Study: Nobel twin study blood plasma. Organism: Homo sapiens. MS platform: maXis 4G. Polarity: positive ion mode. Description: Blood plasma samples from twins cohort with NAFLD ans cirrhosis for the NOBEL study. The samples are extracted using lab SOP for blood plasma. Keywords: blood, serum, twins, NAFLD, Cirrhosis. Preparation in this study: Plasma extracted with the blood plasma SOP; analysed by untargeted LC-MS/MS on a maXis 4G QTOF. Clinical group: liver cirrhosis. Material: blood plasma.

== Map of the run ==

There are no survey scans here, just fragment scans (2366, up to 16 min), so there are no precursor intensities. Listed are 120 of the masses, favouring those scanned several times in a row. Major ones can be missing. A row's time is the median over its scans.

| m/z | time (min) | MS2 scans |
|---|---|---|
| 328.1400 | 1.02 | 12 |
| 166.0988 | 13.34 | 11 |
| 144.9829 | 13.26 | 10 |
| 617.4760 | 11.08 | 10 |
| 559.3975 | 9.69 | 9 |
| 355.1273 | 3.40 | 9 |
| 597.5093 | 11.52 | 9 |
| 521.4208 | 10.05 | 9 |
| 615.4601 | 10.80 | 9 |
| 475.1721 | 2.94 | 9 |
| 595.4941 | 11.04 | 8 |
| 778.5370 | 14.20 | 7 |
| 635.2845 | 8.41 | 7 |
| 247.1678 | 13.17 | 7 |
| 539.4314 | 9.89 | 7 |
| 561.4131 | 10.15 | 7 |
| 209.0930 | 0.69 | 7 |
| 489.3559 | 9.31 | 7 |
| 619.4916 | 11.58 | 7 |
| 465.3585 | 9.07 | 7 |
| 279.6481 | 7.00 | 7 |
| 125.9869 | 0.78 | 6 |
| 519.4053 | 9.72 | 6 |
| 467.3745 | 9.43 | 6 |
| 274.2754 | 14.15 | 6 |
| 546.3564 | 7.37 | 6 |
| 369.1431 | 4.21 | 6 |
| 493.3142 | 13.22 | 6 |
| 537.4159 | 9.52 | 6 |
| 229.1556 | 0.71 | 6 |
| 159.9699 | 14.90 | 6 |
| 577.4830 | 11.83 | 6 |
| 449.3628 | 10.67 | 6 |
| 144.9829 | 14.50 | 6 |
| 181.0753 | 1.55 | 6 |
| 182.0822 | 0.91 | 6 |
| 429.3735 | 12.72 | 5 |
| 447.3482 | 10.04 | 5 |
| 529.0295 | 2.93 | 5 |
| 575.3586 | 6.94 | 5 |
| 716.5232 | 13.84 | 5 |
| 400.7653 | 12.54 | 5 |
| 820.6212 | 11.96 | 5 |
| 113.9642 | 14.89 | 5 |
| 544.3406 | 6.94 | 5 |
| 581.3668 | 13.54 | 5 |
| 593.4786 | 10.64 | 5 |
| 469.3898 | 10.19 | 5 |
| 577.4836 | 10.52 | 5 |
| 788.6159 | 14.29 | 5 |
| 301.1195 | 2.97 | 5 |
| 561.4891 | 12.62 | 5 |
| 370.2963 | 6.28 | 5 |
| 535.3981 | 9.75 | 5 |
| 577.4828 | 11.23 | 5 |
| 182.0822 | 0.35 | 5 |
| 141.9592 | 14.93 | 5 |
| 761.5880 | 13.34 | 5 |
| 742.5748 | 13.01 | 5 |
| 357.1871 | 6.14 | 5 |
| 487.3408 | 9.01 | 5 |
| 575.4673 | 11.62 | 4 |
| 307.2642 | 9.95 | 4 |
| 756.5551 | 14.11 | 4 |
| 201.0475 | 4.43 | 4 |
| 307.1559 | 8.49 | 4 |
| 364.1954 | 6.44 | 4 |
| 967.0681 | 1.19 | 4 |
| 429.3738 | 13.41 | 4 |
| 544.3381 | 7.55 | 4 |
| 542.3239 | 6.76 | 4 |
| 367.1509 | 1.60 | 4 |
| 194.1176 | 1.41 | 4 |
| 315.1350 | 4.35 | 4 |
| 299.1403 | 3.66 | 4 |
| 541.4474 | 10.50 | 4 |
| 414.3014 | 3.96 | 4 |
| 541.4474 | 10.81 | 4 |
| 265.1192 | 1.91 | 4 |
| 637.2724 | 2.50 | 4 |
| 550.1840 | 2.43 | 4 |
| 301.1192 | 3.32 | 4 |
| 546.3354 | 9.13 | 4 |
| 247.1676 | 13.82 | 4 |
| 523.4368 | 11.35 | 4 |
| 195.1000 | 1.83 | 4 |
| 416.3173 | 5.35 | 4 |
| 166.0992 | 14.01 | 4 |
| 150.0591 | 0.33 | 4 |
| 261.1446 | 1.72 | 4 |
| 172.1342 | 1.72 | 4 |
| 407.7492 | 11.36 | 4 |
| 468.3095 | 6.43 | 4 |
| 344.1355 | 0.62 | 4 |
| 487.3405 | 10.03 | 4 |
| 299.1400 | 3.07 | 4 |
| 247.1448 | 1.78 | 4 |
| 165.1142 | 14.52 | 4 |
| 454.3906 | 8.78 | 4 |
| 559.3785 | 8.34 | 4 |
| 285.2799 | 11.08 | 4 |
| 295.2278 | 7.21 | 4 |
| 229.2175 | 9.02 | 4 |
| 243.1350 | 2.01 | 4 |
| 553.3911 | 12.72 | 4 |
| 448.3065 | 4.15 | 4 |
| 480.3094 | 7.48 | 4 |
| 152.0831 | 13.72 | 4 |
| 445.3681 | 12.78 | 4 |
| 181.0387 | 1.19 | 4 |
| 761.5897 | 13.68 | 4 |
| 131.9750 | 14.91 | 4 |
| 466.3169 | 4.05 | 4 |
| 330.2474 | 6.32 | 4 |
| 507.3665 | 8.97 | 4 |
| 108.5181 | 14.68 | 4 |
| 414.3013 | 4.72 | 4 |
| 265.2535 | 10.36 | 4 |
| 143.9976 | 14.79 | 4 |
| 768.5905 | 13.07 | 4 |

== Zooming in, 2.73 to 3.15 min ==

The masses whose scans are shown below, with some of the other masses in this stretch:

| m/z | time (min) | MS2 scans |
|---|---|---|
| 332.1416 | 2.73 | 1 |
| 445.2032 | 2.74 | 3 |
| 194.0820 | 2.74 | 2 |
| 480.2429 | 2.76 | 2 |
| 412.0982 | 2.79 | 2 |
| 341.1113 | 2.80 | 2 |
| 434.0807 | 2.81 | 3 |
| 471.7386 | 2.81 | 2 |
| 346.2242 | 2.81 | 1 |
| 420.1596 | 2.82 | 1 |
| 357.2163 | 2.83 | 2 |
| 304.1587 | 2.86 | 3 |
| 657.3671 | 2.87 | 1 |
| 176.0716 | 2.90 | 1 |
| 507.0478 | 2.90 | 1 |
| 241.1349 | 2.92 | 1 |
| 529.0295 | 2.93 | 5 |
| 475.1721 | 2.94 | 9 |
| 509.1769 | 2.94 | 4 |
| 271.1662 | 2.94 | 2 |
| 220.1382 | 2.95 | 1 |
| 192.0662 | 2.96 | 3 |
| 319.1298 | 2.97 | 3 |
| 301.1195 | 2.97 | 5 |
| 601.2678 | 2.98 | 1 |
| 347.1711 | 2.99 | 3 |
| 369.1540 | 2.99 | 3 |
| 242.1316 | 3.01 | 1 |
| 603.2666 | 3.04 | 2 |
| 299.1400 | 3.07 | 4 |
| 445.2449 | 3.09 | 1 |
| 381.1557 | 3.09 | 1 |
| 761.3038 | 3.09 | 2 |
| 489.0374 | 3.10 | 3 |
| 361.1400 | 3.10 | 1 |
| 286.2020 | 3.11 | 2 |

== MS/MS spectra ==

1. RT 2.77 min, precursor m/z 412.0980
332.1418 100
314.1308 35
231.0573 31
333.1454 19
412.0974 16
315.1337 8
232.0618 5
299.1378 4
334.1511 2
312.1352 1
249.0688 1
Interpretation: [M+H]+ of C17H18FN3O6S, probably sulfociprofloxacin, O=C(O)c1cn(C2CC2)c2cc(N3CCN(S(=O)(=O)O)CC3)c(F)cc2c1=O. Confidence 0.77. Likely class: Quinolines and derivatives.
Assigned peaks:
314.1308 = C17H17FN3O2+
332.1418 = C17H19FN3O3+ from *N1CCN(c2cc3c(cc2F)c(=O)c(C(=O)O)cn3C2CC2)CC1
412.0974 = C17H19FN3O6S+ precursor
Chance of each structure for C17H18FN3O6S [M+H]+:
sulfociprofloxacin, O=C(O)c1cn(C2CC2)c2cc(N3CCN(S(=O)(=O)O)CC3)c(F)cc2c1=O, p=77%
none of these, p=23%

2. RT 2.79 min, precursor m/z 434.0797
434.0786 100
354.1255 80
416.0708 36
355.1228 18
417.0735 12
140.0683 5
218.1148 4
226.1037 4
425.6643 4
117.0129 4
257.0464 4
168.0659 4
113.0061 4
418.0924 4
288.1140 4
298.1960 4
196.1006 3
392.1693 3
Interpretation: Elutes with scan 1, and together they fit one molecule, C17H18FN3O6S, as [M+H]+ there and [M+Na]+ here. [M+Na]+ of C17H18FN3O6S, probably sulfociprofloxacin, O=C(O)c1cn(C2CC2)c2cc(N3CCN(S(=O)(=O)O)CC3)c(F)cc2c1=O. Another ion of the same compound would help confirm this. Confidence 0.72.
Assigned peaks:
113.0061 = C5H5OS+
117.0129 = C3H5N2OS+
168.0659 = C8H10NO3+
354.1255 = C17H18FN3NaO3+
416.0708 = C17H16FN3NaO5S+
434.0786 = C17H18FN3NaO6S+ precursor

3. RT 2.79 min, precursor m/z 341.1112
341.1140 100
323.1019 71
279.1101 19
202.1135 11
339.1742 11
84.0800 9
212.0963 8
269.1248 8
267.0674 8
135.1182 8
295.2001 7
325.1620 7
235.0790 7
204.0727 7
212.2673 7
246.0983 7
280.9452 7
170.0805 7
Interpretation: C16H18N2NaO5+; most likely C16H18N2O5 as [M+Na]+. No structure assigned. Another ion of the same compound would help confirm this. Confidence 0.91.
Assigned peaks:
135.1182 = C10H15+
170.0805 = C6H13NNaO3+
212.0963 = C13H12N2O+•
267.0674 = C16H11O4+
279.1101 = C15H16N2NaO2+
323.1019 = C16H16N2NaO4+
341.1140 = C16H18N2NaO5+ precursor

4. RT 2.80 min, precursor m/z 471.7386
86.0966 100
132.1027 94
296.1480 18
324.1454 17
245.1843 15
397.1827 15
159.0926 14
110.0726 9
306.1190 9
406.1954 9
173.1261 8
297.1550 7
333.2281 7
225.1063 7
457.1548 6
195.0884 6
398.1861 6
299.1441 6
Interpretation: Fragments with one fitting formula: 159.0926 C10H11N2+, 86.0966 C5H12N+.

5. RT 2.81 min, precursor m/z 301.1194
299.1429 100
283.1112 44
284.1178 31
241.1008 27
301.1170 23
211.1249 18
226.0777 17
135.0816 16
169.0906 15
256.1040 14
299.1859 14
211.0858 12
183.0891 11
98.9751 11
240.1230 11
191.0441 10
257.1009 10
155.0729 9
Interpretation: Tentative composition C16H17N2O4+. Much of the strong signal is not assigned to this ion.

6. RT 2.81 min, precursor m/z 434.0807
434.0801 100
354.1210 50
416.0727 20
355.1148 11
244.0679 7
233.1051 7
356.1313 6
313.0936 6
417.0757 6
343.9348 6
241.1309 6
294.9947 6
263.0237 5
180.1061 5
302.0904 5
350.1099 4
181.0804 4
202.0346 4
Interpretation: Elutes with scan 1, and together they fit one molecule, C17H18FN3O6S, as [M+H]+ there and [M+Na]+ here. That would make the ion C17H18FN3NaO6S+.

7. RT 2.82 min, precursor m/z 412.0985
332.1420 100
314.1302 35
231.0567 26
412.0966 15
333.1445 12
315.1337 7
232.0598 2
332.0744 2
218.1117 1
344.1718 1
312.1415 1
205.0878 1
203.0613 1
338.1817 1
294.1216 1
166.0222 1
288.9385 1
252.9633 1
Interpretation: [M+H]+ of C17H18FN3O6S, probably sulfociprofloxacin, O=C(O)c1cn(C2CC2)c2cc(N3CCN(S(=O)(=O)O)CC3)c(F)cc2c1=O. Confidence 0.77. Likely class: Quinolines and derivatives.
Assigned peaks:
314.1302 = C17H17FN3O2+
332.1420 = C17H19FN3O3+ from *N1CCN(c2cc3c(cc2F)c(=O)c(C(=O)O)cn3C2CC2)CC1
412.0966 = C17H19FN3O6S+ precursor
Chance of each structure for C17H18FN3O6S [M+H]+:
sulfociprofloxacin, O=C(O)c1cn(C2CC2)c2cc(N3CCN(S(=O)(=O)O)CC3)c(F)cc2c1=O, p=77%
none of these, p=23%

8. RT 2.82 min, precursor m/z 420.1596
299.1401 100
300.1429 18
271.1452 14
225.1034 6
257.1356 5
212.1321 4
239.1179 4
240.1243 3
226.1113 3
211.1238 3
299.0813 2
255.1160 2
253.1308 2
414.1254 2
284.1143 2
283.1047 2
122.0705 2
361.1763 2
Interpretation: C20H26N3O5S+; most likely C20H25N3O5S as [M+H]+. No structure assigned. Confidence 0.74.
Assigned peaks:
225.1034 = C14H13N2O+
257.1356 = C17H21S+
271.1452 = C16H19N2O2+
299.1401 = C17H19N2O3+

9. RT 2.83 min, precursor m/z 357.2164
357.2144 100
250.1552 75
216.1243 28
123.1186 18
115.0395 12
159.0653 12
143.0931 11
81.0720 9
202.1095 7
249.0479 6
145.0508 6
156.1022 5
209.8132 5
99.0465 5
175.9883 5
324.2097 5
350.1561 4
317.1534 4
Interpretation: Fragments with one fitting formula: 143.0931 C5H11N4O+, 115.0395 C5H7O3+.

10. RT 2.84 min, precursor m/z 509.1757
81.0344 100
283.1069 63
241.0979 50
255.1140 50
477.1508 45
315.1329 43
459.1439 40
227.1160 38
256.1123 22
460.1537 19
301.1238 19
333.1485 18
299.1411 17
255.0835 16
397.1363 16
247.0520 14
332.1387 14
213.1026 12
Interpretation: Mass differences fit CH4O to 477.1508. Fragments with one fitting formula: 81.0344 C5H5O+.

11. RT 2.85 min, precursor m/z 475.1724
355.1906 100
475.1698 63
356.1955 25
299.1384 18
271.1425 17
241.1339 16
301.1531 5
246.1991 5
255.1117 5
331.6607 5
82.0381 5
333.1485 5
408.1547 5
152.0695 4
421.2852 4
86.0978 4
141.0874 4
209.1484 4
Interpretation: No confident match or formula.

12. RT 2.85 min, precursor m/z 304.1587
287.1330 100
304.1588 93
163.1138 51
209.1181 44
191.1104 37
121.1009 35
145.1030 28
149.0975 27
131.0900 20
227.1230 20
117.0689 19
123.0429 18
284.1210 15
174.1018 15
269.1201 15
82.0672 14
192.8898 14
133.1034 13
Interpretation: Tentative composition C14H26NO4S+.

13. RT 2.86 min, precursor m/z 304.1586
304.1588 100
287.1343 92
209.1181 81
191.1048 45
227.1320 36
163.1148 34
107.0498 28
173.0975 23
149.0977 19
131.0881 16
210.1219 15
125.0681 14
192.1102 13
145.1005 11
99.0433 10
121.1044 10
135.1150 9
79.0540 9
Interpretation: Fragments with one fitting formula: 79.0540 C6H7+.

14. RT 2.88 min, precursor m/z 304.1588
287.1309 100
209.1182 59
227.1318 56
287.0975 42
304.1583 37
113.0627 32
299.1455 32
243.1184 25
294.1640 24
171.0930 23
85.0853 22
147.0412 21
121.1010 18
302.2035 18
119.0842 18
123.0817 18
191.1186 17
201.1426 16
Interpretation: Fragments with one fitting formula: 123.0817 C8H11O+, 121.1010 C9H13+.

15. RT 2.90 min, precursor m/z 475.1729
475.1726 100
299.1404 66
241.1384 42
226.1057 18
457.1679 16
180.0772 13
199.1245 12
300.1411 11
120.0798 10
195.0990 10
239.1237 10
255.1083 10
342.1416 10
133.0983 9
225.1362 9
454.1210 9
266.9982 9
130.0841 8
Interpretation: Mass differences fit C6H8O6 to 299.1404.

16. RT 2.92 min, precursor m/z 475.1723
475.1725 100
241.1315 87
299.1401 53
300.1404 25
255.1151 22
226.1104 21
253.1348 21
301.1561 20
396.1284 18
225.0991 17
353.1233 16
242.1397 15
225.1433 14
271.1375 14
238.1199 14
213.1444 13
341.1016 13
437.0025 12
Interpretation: Mass differences fit C6H8O6 to 299.1401. Ranked ion formulas (unconfirmed): C23H27N2O9+, score 0.61. If right, neutral C23H26N2O9, [M+H]+. If C23H27N2O9+: assigned ions: 396.1284 C18H22NO9+, 353.1233 C17H21O8+, 301.1561 C17H21N2O3+, 300.1404 C21H18NO+, 299.1401 C17H19N2O3+, 255.1151 C15H15N2O2+, 253.1348 C16H17N2O+, 242.1397 C12H20NO4+, 225.0991 C8H17O7+.

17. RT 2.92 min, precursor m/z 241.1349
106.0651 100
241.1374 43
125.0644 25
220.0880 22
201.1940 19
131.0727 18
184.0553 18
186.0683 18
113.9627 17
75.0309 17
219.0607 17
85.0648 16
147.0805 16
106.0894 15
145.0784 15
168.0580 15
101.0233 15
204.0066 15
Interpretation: Fragments with one fitting formula: 106.0651 C7H8N+. Ranked ion formulas (unconfirmed): C15H17N2O+, score 0.47.

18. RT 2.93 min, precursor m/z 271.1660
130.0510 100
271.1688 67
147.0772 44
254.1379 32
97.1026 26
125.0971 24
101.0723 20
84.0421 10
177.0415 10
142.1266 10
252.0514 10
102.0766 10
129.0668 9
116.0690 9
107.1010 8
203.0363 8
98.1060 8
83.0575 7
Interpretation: Fragments with one fitting formula: 147.0772 C5H11N2O3+, 130.0510 C5H8NO3+, 125.0971 C8H13O+, 101.0723 C4H9N2O+, 97.1026 C7H13+.

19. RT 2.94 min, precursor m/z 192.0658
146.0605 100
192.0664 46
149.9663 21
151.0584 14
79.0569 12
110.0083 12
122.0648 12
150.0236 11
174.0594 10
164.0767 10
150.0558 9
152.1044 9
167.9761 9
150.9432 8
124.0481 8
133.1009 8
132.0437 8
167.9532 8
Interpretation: C10H10NO3+; most likely C10H9NO3 as [M+H]+. No structure assigned. Confidence 0.74.
Assigned peaks:
146.0605 = C9H8NO+
150.0558 = C8H8NO2+
192.0664 = C10H10NO3+ precursor

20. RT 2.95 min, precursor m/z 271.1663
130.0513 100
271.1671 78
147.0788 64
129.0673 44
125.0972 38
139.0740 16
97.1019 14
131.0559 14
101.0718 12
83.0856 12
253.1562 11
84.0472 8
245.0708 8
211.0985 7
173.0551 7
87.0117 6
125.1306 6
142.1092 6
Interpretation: Ion formula C13H23N2O4+; adduct and structure open. Confidence 1.00. Likely class: Carboxylic acids and derivatives.
Assigned peaks:
83.0856 = C6H11+
97.1019 = C7H13+
101.0718 = C4H9N2O+
125.0972 = C8H13O+
129.0673 = C5H9N2O2+
130.0513 = C5H8NO3+
211.0985 = C11H15O4+
253.1562 = C13H21N2O3+
271.1671 = C13H23N2O4+ precursor

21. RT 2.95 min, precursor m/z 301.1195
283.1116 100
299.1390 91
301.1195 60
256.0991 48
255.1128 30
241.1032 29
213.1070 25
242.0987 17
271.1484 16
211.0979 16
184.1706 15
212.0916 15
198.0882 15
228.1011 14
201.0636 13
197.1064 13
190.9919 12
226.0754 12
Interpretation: C16H17N2O4+; most likely C16H16N2O4 as [M+H]+. No structure assigned.

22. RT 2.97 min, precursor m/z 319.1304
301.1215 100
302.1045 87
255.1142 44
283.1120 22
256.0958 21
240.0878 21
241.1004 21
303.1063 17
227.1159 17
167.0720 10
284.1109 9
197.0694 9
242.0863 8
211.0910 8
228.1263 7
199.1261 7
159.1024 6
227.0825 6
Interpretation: Ion formula C16H19N2O5+; adduct and structure open. Confidence 0.99.
Assigned peaks:
159.1024 = C8H15O3+
167.0720 = C9H11O3+
227.0825 = C13H11N2O2+
240.0878 = C11H14NO5+
255.1142 = C15H15N2O2+
301.1215 = C16H17N2O4+
302.1045 = C16H16NO5+
Chance of each structure for C16H18N2O5 [M+H]+:
C=CC1=C(C)C(=O)NC1(O)C=C1NC(=O)C(CCC(=O)O)=C1C, p=18%
C=CC1=C(C)C(O)(C=C2NC(=O)C(CCC(=O)O)=C2C)NC1=O, p=7%
C=CC1=C(C)C(=O)NC1=CC1(O)NC(=O)C(CCC(=O)O)=C1C, p=6%
C=CC1=C(C)C(=CC2(O)NC(=O)C(CCC(=O)O)=C2C)NC1=O, p=4%
none of these, p=65%

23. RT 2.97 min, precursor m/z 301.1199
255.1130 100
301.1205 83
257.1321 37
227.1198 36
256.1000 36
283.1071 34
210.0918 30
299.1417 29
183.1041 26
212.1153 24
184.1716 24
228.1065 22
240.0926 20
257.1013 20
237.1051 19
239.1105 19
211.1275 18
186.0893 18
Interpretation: C16H17N2O4+; most likely C16H16N2O4 as [M+H]+. No structure assigned.

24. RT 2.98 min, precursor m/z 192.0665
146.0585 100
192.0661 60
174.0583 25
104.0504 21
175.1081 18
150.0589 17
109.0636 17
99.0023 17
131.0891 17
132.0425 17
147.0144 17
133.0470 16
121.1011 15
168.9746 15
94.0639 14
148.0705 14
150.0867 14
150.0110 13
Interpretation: C10H10NO3+; most likely C10H9NO3 as [M+H]+. No structure assigned.

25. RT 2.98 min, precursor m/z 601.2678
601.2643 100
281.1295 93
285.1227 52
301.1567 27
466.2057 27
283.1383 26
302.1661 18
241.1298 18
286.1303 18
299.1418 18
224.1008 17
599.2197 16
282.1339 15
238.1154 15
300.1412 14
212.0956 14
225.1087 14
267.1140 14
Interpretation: Tentative composition C33H37N4O7+. Confidence 0.62. Likely class: Tetrapyrroles and derivatives.
Assigned peaks:
212.0956 = C13H12N2O+•
225.1087 = C7H17N2O6+
267.1140 = C16H15N2O2+
281.1295 = C17H17N2O2+
285.1227 = C13H19NO6+•
286.1303 = C13H20NO6+
299.1418 = C17H19N2O3+
300.1412 = C21H18NO+
301.1567 = C17H21N2O3+
302.1661 = C20H20N3+
466.2057 = C30H28NO4+
601.2643 = C33H37N4O7+ precursor
Chance of each structure for C33H36N4O7 [M+H]+:
C=CC1=C(C)C(=Cc2[nH]c(Cc3[nH]c(C=C4NC(=O)C(C)=C4C=C)c(C)c3CCC(=O)O)c(CCC(=O)O)c2C)N(O)C1=O, p=7%
C=CC1=C(C)C(=Cc2[nH]c(Cc3[nH]c(C=C4NC(=O)C(C)=C4C=C)c(C)c3CCC(=O)O)c(CCC(=O)O)c2C)[NH+]([O-])C1=O, p=7%
C=CC1=C(C)C(=Cc2[nH]c(CC3=C(CCC(=O)O)C4(C)OC5(C=C4N3)NC(=O)C(C)=C5C=C)c(CCC(=O)O)c2C)NC1=O, p=3%
none of these, p=83%

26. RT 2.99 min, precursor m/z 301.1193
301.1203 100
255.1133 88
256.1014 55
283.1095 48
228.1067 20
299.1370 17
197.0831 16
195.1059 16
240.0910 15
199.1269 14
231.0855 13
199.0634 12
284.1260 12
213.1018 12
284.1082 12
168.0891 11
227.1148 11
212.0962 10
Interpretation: C16H17N2O4+; most likely C16H16N2O4 as [M+H]+. No structure assigned. Confidence 0.80.
Assigned peaks:
195.1059 = C14H13N+•
197.0831 = C10H13O4+
199.0634 = C12H9NO2+•
212.0962 = C13H12N2O+•
240.0910 = C14H12N2O2+•
255.1133 = C15H15N2O2+
283.1095 = C16H15N2O3+
301.1203 = C16H17N2O4+ precursor

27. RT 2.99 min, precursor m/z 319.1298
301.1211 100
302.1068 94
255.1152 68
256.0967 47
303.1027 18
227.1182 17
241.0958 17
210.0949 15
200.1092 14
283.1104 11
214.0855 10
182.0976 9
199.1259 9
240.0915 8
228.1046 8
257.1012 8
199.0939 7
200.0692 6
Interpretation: Ion formula C16H19N2O5+; adduct and structure open. Confidence 0.99.
Assigned peaks:
182.0976 = C13H12N+
200.1092 = C13H14NO+
227.1182 = C14H15N2O+
241.0958 = C11H15NO5+•
255.1152 = C15H15N2O2+
256.0967 = C15H14NO3+
283.1104 = C16H15N2O3+
301.1211 = C16H17N2O4+
Chance of each structure for C16H18N2O5 [M+H]+:
C=CC1=C(C)C(=O)NC1(O)C=C1NC(=O)C(CCC(=O)O)=C1C, p=18%
C=CC1=C(C)C(O)(C=C2NC(=O)C(CCC(=O)O)=C2C)NC1=O, p=7%
C=CC1=C(C)C(=O)NC1=CC1(O)NC(=O)C(CCC(=O)O)=C1C, p=6%
C=CC1=C(C)C(=CC2(O)NC(=O)C(CCC(=O)O)=C2C)NC1=O, p=4%
none of these, p=65%

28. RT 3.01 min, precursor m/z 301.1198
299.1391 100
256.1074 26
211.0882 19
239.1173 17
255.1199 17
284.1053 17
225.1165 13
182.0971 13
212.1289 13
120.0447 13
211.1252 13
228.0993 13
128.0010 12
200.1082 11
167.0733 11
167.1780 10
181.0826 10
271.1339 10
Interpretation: Tentative composition C16H17N2O4+. A better scan would help confirm this. Much of the strong signal is not assigned to this ion.

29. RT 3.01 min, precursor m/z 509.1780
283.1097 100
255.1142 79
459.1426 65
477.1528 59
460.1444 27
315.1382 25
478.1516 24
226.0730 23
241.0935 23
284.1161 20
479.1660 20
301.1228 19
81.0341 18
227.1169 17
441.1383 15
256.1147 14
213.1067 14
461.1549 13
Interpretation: Mass differences fit CH4O to 477.1528. Fragments with one fitting formula: 81.0341 C5H5O+.

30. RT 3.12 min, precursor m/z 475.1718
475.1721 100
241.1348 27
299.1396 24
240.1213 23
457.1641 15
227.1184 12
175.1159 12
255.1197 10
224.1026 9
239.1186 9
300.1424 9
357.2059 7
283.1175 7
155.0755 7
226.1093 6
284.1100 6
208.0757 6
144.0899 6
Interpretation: Mass differences fit H2O to 457.1641, C6H8O6 to 299.1396.

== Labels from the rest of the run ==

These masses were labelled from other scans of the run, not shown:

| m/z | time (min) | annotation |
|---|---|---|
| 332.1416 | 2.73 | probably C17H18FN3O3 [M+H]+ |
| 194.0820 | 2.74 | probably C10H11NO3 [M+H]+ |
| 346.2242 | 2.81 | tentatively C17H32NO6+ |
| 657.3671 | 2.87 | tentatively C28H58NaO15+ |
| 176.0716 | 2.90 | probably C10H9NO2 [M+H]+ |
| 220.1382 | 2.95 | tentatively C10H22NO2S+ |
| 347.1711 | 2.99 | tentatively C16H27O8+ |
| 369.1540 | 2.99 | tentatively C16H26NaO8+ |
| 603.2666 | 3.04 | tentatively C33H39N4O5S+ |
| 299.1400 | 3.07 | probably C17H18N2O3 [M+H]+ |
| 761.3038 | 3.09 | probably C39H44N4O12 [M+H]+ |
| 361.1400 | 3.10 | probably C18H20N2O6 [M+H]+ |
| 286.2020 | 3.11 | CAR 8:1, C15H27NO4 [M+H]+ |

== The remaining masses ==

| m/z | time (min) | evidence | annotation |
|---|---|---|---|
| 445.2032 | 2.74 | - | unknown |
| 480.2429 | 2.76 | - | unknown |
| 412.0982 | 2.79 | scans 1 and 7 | likely sulfociprofloxacin, C17H18FN3O6S [M+H]+ |
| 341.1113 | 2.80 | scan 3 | probably C16H18N2O5 [M+Na]+ |
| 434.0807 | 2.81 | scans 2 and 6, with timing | probably [M+Na]+ of the molecule that gives 412.0982 (likely sulfociprofloxacin) |
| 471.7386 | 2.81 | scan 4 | unknown |
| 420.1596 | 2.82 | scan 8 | probably C20H25N3O5S [M+H]+ |
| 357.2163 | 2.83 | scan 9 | unknown |
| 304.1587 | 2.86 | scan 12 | tentatively C14H26NO4S+ |
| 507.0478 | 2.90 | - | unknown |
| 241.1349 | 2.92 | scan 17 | unknown |
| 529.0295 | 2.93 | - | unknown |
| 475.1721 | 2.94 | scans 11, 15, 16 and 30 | unknown |
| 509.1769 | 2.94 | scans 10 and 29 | unknown |
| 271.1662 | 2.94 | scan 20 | C13H23N2O4+ |
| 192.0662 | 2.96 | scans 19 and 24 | probably C10H9NO3 [M+H]+ |
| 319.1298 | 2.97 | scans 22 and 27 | C16H19N2O5+ |
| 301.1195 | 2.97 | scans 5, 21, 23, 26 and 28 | probably C16H16N2O4 [M+H]+ |
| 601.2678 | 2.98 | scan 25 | tentatively C33H37N4O7+ |
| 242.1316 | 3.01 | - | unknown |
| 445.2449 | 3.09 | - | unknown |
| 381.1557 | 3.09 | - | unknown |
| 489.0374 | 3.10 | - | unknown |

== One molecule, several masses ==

- At 2.79 min, 2 masses probably come from one molecule, likely sulfociprofloxacin (C17H18FN3O6S): 412.0982 [M+H]+ and 434.0807 [M+Na]+.